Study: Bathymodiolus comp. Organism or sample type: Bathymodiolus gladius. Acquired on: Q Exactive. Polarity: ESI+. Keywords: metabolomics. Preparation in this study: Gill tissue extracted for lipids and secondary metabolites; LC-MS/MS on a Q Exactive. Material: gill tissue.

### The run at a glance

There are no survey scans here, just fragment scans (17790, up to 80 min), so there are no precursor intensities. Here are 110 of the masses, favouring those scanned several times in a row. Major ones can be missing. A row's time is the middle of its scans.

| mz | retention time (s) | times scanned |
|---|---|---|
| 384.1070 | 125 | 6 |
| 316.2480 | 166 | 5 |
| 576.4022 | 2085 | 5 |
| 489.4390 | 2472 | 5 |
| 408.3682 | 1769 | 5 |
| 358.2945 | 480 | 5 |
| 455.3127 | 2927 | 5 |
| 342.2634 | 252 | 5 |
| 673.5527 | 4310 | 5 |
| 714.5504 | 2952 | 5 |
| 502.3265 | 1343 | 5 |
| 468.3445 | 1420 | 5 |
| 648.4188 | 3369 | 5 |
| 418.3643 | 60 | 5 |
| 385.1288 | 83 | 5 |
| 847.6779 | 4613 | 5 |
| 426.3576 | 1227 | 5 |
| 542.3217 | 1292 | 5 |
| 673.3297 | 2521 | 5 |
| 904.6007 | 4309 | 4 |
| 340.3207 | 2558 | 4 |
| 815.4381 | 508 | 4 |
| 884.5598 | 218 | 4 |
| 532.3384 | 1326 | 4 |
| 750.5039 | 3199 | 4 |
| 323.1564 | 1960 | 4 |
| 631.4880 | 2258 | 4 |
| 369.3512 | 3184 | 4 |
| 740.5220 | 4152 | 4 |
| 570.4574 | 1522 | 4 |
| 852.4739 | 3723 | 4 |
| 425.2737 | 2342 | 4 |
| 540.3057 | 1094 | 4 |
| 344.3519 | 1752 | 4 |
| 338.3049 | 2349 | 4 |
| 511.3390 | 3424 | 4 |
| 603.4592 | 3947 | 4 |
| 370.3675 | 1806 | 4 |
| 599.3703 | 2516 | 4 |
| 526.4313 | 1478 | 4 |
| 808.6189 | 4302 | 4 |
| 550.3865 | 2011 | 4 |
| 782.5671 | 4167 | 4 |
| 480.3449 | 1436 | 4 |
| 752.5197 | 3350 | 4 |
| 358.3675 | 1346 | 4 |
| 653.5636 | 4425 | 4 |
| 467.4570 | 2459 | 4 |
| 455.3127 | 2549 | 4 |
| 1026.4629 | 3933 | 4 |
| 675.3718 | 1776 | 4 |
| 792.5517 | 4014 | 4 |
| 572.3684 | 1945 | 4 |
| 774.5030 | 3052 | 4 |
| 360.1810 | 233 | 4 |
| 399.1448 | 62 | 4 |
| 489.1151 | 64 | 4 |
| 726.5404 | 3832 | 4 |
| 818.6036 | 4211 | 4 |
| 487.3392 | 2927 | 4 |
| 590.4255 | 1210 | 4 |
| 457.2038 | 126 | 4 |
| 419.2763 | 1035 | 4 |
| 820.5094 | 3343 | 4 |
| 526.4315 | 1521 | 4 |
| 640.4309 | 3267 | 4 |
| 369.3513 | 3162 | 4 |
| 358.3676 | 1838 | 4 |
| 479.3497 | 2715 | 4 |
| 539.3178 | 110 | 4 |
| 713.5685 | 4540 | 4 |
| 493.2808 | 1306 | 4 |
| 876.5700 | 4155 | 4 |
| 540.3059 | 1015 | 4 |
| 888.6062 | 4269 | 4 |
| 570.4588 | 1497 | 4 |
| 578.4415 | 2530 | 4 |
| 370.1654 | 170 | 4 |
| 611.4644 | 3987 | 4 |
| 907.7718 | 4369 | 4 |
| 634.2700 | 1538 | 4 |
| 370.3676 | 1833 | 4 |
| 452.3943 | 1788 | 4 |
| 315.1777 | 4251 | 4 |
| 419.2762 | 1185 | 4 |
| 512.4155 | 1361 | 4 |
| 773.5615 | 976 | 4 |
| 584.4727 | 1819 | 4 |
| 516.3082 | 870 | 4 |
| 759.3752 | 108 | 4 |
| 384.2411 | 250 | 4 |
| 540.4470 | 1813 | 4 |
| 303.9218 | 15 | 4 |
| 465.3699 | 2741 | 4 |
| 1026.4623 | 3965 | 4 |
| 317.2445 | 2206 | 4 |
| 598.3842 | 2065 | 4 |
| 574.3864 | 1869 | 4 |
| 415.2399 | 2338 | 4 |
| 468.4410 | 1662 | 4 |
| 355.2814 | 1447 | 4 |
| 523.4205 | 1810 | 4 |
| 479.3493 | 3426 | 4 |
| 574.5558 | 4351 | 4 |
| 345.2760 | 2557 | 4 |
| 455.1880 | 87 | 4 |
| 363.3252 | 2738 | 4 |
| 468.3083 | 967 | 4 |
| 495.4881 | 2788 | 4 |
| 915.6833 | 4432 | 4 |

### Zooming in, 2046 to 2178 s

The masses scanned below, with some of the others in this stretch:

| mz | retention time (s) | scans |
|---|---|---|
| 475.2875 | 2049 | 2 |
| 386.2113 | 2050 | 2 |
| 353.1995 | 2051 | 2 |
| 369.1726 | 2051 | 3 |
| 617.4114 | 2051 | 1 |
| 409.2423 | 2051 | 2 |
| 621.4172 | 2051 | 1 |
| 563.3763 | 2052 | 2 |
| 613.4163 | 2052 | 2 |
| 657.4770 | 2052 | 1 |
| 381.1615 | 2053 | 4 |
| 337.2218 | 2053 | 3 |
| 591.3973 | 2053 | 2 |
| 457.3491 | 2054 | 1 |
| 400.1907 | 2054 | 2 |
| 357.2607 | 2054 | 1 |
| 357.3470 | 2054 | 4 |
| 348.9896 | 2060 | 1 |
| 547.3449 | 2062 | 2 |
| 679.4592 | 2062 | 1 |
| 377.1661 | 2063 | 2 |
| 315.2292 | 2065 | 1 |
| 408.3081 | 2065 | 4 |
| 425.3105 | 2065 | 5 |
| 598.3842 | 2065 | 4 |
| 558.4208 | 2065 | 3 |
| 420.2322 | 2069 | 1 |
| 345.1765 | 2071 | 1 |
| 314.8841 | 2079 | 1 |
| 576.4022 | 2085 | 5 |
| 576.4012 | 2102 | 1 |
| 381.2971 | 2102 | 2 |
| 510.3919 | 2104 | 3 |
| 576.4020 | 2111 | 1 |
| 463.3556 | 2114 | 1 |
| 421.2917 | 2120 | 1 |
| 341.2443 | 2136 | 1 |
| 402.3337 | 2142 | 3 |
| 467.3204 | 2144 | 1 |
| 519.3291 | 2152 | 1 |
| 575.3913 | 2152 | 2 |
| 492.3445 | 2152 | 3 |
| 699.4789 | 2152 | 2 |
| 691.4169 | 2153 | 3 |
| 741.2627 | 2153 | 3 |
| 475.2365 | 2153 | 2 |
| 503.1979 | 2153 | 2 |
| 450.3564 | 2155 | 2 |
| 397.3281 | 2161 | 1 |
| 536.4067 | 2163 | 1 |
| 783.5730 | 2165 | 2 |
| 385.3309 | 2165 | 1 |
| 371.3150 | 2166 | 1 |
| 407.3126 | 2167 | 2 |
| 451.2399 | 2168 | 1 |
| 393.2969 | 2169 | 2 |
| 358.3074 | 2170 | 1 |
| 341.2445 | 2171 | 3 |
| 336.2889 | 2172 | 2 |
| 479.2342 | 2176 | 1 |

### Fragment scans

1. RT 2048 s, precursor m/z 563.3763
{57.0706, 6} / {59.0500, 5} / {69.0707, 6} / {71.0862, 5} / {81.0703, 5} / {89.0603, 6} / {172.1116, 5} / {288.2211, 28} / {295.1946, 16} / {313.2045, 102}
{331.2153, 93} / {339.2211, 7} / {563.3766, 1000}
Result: The ion is C27H56NaO10+. Another ion of the same compound would help confirm this.

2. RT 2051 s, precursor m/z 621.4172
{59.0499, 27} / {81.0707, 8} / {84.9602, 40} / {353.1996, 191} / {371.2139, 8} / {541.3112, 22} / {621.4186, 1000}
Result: The ion is C30H62NaO11+. Another ion of the same compound would help confirm this.

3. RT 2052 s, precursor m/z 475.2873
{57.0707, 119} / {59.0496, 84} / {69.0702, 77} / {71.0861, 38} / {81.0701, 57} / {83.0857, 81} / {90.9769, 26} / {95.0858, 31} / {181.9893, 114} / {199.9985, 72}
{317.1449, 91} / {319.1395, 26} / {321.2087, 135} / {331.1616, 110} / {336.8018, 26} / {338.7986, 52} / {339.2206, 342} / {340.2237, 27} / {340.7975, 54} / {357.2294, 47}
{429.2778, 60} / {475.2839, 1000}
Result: Low-mass fragments fit 95.0858 C7H11+, 83.0857 C6H11+, 81.0701 C6H9+, 71.0861 C5H11+, 69.0702 C5H9+, 59.0496 C3H7O+. Formula: undetermined. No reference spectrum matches.

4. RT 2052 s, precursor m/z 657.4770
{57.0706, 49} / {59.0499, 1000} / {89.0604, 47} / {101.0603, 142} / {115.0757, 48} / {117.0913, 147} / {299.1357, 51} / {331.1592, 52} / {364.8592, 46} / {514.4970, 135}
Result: [M+H]+ of C33H68O12, probably PPG (11), CC(O)COC(C)COC(C)COC(C)COC(C)COC(C)COC(C)COC(C)COC(C)COC(C)COC(C)CO. Class: Organooxygen compounds.
Peak assignments: 117.0913: C6H13O2+; 115.0757: C6H11O2+; 101.0603: C5H9O2+; 89.0604: C4H9O2+ (*COC(C)CO); 59.0499: C3H7O+; 57.0706: C4H9+
Possible structures for C33H68O12 [M+H]+ (probability): 83% PPG (11), CC(O)COC(C)COC(C)COC(C)COC(C)COC(C)COC(C)COC(C)COC(C)COC(C)COC(C)CO; 17% something else

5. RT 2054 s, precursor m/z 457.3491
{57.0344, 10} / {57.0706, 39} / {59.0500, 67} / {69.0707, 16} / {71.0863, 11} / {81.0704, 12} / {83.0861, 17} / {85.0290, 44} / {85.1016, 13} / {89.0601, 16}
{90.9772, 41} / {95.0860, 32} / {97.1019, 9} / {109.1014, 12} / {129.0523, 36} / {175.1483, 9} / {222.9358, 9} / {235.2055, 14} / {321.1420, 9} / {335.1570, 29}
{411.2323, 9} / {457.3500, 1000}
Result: Low-mass fragments fit 109.1014 C8H13+, 97.1019 C7H13+, 95.0860 C7H11+, 89.0601 C4H9O2+, 85.1016 C6H13+, 85.0290 C4H5O2+, 83.0861 C6H11+, 81.0704 C6H9+. Formula: undetermined. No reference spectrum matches.

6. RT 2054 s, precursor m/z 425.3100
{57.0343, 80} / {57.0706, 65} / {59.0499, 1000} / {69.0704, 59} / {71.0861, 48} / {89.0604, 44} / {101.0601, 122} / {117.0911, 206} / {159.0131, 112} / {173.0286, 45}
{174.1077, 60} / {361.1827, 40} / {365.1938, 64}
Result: [M+H]+ of C21H44O8; best candidate, uncertain: PPG (7), CC(O)COC(C)COC(C)COC(C)COC(C)COC(C)COC(C)CO. Class: Organooxygen compounds.
Peak assignments: 117.0911: C6H13O2+; 101.0601: C5H9O2+; 89.0604: C4H9O2+; 71.0861: C5H11+; 69.0704: C5H9+; 59.0499: C3H7O+; 57.0706: C4H9+; 57.0343: C3H5O+
Possible structures for C21H44O8 [M+H]+ (probability): 69% PPG (7), CC(O)COC(C)COC(C)COC(C)COC(C)COC(C)COC(C)CO; 31% something else

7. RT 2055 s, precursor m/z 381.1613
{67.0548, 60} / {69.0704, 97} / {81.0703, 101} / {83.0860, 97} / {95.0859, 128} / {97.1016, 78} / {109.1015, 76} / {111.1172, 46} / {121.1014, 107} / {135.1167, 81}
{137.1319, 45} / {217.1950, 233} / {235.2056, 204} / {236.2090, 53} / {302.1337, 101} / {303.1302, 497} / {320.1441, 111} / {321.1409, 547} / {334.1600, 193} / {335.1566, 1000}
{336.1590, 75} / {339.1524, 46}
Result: Precursor loses CH2O2 to 335.1566, C2H4O2 to 321.1409. Low-mass fragments fit 135.1167 C10H15+, 121.1014 C9H13+, 109.1015 C8H13+, 97.1016 C7H13+, 95.0859 C7H11+, 83.0860 C6H11+, 81.0703 C6H9+, 69.0704 C5H9+, 67.0548 C5H7+. Formula candidates: C13H25N4O9+ 0.26; C22H22FN2O3+ 0.20. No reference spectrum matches.

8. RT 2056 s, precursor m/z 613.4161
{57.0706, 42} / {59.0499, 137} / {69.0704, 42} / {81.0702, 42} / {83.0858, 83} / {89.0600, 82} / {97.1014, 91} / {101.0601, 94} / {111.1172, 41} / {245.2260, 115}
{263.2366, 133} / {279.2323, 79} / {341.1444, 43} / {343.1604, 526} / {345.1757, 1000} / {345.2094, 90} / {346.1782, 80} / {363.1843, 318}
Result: Low-mass fragments fit 101.0601 C5H9O2+, 97.1014 C7H13+, 89.0600 C4H9O2+, 83.0858 C6H11+. Formula: undetermined. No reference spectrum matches.

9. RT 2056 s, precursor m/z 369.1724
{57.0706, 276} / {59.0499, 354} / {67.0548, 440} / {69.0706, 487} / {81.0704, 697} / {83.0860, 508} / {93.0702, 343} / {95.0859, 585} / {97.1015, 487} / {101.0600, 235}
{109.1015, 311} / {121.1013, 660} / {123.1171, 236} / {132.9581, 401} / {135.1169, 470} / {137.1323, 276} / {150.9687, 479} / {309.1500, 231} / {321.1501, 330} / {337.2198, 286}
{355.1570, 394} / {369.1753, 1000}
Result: Low-mass fragments fit 137.1323 C10H17+, 135.1169 C10H15+, 123.1171 C9H15+, 121.1013 C9H13+, 109.1015 C8H13+, 101.0600 C5H9O2+, 97.1015 C7H13+, 95.0859 C7H11+, 93.0702 C7H9+, 83.0860 C6H11+, 81.0704 C6H9+, 69.0706 C5H9+, 67.0548 C5H7+. Formula: undetermined. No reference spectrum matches.

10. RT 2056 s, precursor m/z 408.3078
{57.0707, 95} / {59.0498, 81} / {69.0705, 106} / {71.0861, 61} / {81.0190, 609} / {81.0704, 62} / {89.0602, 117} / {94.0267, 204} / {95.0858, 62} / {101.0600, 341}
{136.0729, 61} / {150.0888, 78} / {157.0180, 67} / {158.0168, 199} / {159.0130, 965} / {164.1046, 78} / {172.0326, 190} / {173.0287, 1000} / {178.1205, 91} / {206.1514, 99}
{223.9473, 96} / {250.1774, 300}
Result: Low-mass fragments fit 101.0600 C5H9O2+, 95.0858 C7H11+, 89.0602 C4H9O2+, 81.0704 C6H9+, 71.0861 C5H11+, 69.0705 C5H9+, 59.0498 C3H7O+. Formula: undetermined. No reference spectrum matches.

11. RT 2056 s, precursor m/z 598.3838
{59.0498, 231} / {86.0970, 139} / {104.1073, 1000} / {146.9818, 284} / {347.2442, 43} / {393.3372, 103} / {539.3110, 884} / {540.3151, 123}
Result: Tentatively the lipid LPC 22:2 (C30H58NO7P, [M+Na]+).
Peak assignments: 539.3110: C27H49NaO7P+ (loss of C3H9N); 393.3372: C25H45O3+; 146.9818: C2H5NaO4P+; 104.1073: C5H14NO+; 86.0970: C5H12N+; 59.0498: C3H7O+

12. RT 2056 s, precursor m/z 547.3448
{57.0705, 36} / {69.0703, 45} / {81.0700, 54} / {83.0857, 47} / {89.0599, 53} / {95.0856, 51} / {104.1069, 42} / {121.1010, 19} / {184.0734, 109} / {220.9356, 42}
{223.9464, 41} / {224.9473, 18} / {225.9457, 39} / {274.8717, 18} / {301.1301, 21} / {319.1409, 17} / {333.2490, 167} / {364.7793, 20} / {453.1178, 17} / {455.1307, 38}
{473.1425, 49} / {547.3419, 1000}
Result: Low-mass fragments fit 121.1010 C9H13+, 104.1069 C5H14NO+, 95.0856 C7H11+, 89.0599 C4H9O2+, 83.0857 C6H11+, 81.0700 C6H9+, 69.0703 C5H9+, 57.0705 C4H9+. Formula: undetermined. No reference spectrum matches.

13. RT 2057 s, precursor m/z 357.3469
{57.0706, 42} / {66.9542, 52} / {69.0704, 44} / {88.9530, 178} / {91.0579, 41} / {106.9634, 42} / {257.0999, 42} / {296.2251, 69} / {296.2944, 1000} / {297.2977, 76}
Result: Tentative composition C21H45N2O2+.

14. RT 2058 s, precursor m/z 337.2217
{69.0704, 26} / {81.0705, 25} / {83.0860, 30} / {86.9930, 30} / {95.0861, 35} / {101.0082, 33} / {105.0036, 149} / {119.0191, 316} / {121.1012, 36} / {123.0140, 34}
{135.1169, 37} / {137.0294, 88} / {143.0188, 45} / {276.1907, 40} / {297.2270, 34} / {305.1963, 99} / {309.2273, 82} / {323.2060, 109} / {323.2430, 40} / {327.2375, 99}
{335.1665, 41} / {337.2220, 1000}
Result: Precursor loses CO to 309.2273, CH4O to 305.1963. Low-mass fragments fit 135.1169 C10H15+, 121.1012 C9H13+, 95.0861 C7H11+, 83.0860 C6H11+, 81.0705 C6H9+, 69.0704 C5H9+. Formula: undetermined. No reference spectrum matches.

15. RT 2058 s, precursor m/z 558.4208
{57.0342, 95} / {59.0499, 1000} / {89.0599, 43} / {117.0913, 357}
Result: [M+NH4]+ of C27H56O10; best candidate, uncertain: PPG (9), CC(O)COC(C)COC(C)COC(C)COC(C)COC(C)COC(C)COC(C)COC(C)CO. Class: Organooxygen compounds.
Peak assignments: 117.0913: C6H13O2+; 89.0599: C4H9O2+; 59.0499: C3H7O+; 57.0342: C3H5O+
Possible structures for C27H56O10 [M+NH4]+ (probability): 58% PPG (9), CC(O)COC(C)COC(C)COC(C)COC(C)COC(C)COC(C)COC(C)COC(C)CO; 42% something else

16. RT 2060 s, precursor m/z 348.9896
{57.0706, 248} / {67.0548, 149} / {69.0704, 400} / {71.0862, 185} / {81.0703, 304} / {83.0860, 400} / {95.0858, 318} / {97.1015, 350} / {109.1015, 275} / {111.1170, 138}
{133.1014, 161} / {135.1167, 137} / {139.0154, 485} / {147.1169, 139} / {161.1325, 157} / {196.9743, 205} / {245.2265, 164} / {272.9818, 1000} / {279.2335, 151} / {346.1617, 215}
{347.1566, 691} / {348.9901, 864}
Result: C9H18Cl3NaO4P+; most likely C9H18Cl3O4P as [M+Na]+. No structure assigned.

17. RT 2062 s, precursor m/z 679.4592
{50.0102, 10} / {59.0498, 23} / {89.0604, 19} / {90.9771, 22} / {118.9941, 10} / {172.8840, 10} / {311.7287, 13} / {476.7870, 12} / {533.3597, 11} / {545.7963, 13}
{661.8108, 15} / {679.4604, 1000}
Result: The ion is C33H68NaO12+. Another ion of the same compound would help confirm this.

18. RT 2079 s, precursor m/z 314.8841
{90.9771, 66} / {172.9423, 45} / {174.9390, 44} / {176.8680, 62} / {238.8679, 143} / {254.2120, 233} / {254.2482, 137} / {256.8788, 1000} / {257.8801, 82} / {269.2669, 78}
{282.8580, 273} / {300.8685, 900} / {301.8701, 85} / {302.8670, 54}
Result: Likely inorganic or metal-containing ion.

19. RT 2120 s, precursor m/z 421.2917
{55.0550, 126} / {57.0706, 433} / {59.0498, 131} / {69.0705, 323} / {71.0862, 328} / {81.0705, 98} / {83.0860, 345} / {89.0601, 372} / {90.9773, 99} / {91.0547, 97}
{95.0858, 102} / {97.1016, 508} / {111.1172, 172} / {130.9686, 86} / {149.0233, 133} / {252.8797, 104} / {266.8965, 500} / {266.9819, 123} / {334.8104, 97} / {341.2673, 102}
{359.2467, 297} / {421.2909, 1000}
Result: Low-mass fragments fit 149.0233 C8H5O3+, 111.1172 C8H15+, 97.1016 C7H13+, 95.0858 C7H11+, 91.0547 C7H7+, 89.0601 C4H9O2+, 83.0860 C6H11+, 81.0705 C6H9+, 71.0862 C5H11+, 69.0705 C5H9+, 59.0498 C3H7O+. Formula: undetermined. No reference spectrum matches.

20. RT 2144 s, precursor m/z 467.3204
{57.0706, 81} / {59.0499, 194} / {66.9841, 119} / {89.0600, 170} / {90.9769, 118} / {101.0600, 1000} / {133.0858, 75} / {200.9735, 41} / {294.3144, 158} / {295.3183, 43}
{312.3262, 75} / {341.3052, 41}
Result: C23H47O9+; most likely C23H46O9 as [M+H]+. No structure assigned.
Peak assignments: 341.3052: C21H41O3+; 133.0858: C6H13O3+; 101.0600: C5H9O2+; 89.0600: C4H9O2+; 59.0499: C3H7O+; 57.0706: C4H9+
Possible structures for C23H46O9 [M+H]+ (probability): 7% CC(=O)OC(C)COC(C)COC(C)COC(C)COC(C)COC(C)COC(C)CO (in silico); 3% CC(=O)OCC(C)OCC(C)OCC(C)OCC(C)OCC(C)OCC(C)OCC(C)O (in silico); 90% something else

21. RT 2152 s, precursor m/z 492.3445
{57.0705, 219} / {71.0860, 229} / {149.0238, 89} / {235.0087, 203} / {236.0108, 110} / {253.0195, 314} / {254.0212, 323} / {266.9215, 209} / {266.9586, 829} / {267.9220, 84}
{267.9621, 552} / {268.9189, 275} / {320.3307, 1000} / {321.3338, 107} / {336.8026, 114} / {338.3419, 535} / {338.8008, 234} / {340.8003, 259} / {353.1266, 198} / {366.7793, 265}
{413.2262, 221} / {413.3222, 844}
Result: Tentative composition C25H51NO6P+.

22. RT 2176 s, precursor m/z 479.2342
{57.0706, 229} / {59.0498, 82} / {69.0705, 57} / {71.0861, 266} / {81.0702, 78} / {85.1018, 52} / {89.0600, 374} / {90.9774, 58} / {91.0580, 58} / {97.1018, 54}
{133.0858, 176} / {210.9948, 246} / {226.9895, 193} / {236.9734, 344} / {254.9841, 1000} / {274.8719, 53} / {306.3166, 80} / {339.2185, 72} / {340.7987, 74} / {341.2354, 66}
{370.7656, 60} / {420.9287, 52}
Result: Low-mass fragments fit 133.0858 C6H13O3+, 97.1018 C7H13+, 89.0600 C4H9O2+, 85.1018 C6H13+, 81.0702 C6H9+, 71.0861 C5H11+, 69.0705 C5H9+, 59.0498 C3H7O+, 57.0706 C4H9+. Formula: undetermined. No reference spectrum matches.

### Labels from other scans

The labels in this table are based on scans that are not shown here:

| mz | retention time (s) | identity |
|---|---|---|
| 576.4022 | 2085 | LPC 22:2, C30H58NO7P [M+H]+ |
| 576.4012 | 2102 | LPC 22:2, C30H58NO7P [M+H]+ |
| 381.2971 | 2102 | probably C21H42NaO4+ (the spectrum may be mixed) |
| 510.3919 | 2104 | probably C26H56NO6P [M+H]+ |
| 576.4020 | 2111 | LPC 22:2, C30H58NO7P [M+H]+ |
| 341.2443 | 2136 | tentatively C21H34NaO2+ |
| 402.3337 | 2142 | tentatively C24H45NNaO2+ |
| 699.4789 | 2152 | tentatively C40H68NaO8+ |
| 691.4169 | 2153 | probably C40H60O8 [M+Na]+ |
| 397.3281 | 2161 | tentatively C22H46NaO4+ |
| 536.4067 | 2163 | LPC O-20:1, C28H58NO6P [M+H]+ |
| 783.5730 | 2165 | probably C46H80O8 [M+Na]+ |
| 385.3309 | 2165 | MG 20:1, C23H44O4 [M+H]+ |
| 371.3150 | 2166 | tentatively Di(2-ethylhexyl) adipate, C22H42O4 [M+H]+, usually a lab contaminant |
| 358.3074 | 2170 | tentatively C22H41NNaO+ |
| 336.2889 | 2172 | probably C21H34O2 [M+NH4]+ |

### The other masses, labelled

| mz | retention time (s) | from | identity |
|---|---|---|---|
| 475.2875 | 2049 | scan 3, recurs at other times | unknown (perhaps background, or a peak's tail) |
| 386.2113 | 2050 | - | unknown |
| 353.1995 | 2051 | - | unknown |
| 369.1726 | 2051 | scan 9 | unknown |
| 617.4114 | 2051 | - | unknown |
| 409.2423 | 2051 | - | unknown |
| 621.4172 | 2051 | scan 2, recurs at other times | probably C30H62NaO11+ (perhaps background, or a peak's tail) |
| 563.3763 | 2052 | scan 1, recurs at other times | probably C27H56NaO10+ (perhaps background, or a peak's tail) |
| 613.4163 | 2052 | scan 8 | unknown |
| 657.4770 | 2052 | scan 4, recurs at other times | likely PPG (11), C33H68O12 [M+H]+, usually a lab contaminant (perhaps background, or a peak's tail) |
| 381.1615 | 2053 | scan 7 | unknown |
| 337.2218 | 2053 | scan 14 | unknown |
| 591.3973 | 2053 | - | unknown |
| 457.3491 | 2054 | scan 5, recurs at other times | unknown (perhaps background, or a peak's tail) |
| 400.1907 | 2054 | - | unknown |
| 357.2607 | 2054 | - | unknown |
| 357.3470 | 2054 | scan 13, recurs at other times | tentatively C21H45N2O2+ (perhaps background, or a peak's tail) |
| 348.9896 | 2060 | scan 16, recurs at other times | probably C9H18Cl3O4P [M+Na]+ (perhaps background, or a peak's tail) |
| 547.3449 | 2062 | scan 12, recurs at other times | unknown (perhaps background, or a peak's tail) |
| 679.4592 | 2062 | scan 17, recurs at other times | probably C33H68NaO12+ (perhaps background, or a peak's tail) |
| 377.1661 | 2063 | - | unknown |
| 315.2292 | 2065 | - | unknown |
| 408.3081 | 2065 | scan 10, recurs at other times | unknown (perhaps background, or a peak's tail) |
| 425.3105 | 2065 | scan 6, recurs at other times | tentatively PPG (7), C21H44O8 [M+H]+, usually a lab contaminant (perhaps background, or a peak's tail) |
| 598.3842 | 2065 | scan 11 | tentatively LPC 22:2, C30H58NO7P [M+Na]+ |
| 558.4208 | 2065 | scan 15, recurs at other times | tentatively PPG (9), C27H56O10 [M+NH4]+, usually a lab contaminant (perhaps background, or a peak's tail) |
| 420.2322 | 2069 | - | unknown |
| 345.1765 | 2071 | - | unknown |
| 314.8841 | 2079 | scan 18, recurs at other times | probably an inorganic or metal-containing ion (perhaps background, or a peak's tail) |
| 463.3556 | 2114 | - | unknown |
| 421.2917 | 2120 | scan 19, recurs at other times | unknown (perhaps background, or a peak's tail) |
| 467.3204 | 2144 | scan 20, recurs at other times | probably C23H46O9 [M+H]+ (perhaps background, or a peak's tail) |
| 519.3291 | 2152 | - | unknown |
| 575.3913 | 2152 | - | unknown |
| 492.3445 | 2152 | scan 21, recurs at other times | tentatively C25H51NO6P+ (perhaps background, or a peak's tail) |
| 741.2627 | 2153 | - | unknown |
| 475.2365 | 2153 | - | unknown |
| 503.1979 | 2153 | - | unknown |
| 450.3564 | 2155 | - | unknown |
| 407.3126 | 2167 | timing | probably [M+Na]+ of the molecule that gives 385.3309 (MG 20:1) |
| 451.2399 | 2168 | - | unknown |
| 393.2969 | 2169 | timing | probably [M+Na]+ of the molecule that gives 371.3150 (tentatively Di(2-ethylhexyl) adipate), usually a lab contaminant |
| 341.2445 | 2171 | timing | probably [M+Na]+ of the molecule that gives 336.2889 (C21H34O2) |
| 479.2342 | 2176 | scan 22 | unknown |

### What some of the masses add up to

- At 2165 s, 2 masses probably come from one molecule, MG 20:1 (C23H44O4): 385.3309 [M+H]+ and 407.3126 [M+Na]+.
- At 2166 s, 2 masses probably come from one molecule, tentatively Di(2-ethylhexyl) adipate (C22H42O4), usually a lab contaminant: 371.3150 [M+H]+ and 393.2969 [M+Na]+.
- At 2172 s, 2 masses probably come from one molecule, C21H34O2: 336.2889 [M+NH4]+ and 341.2445 [M+Na]+.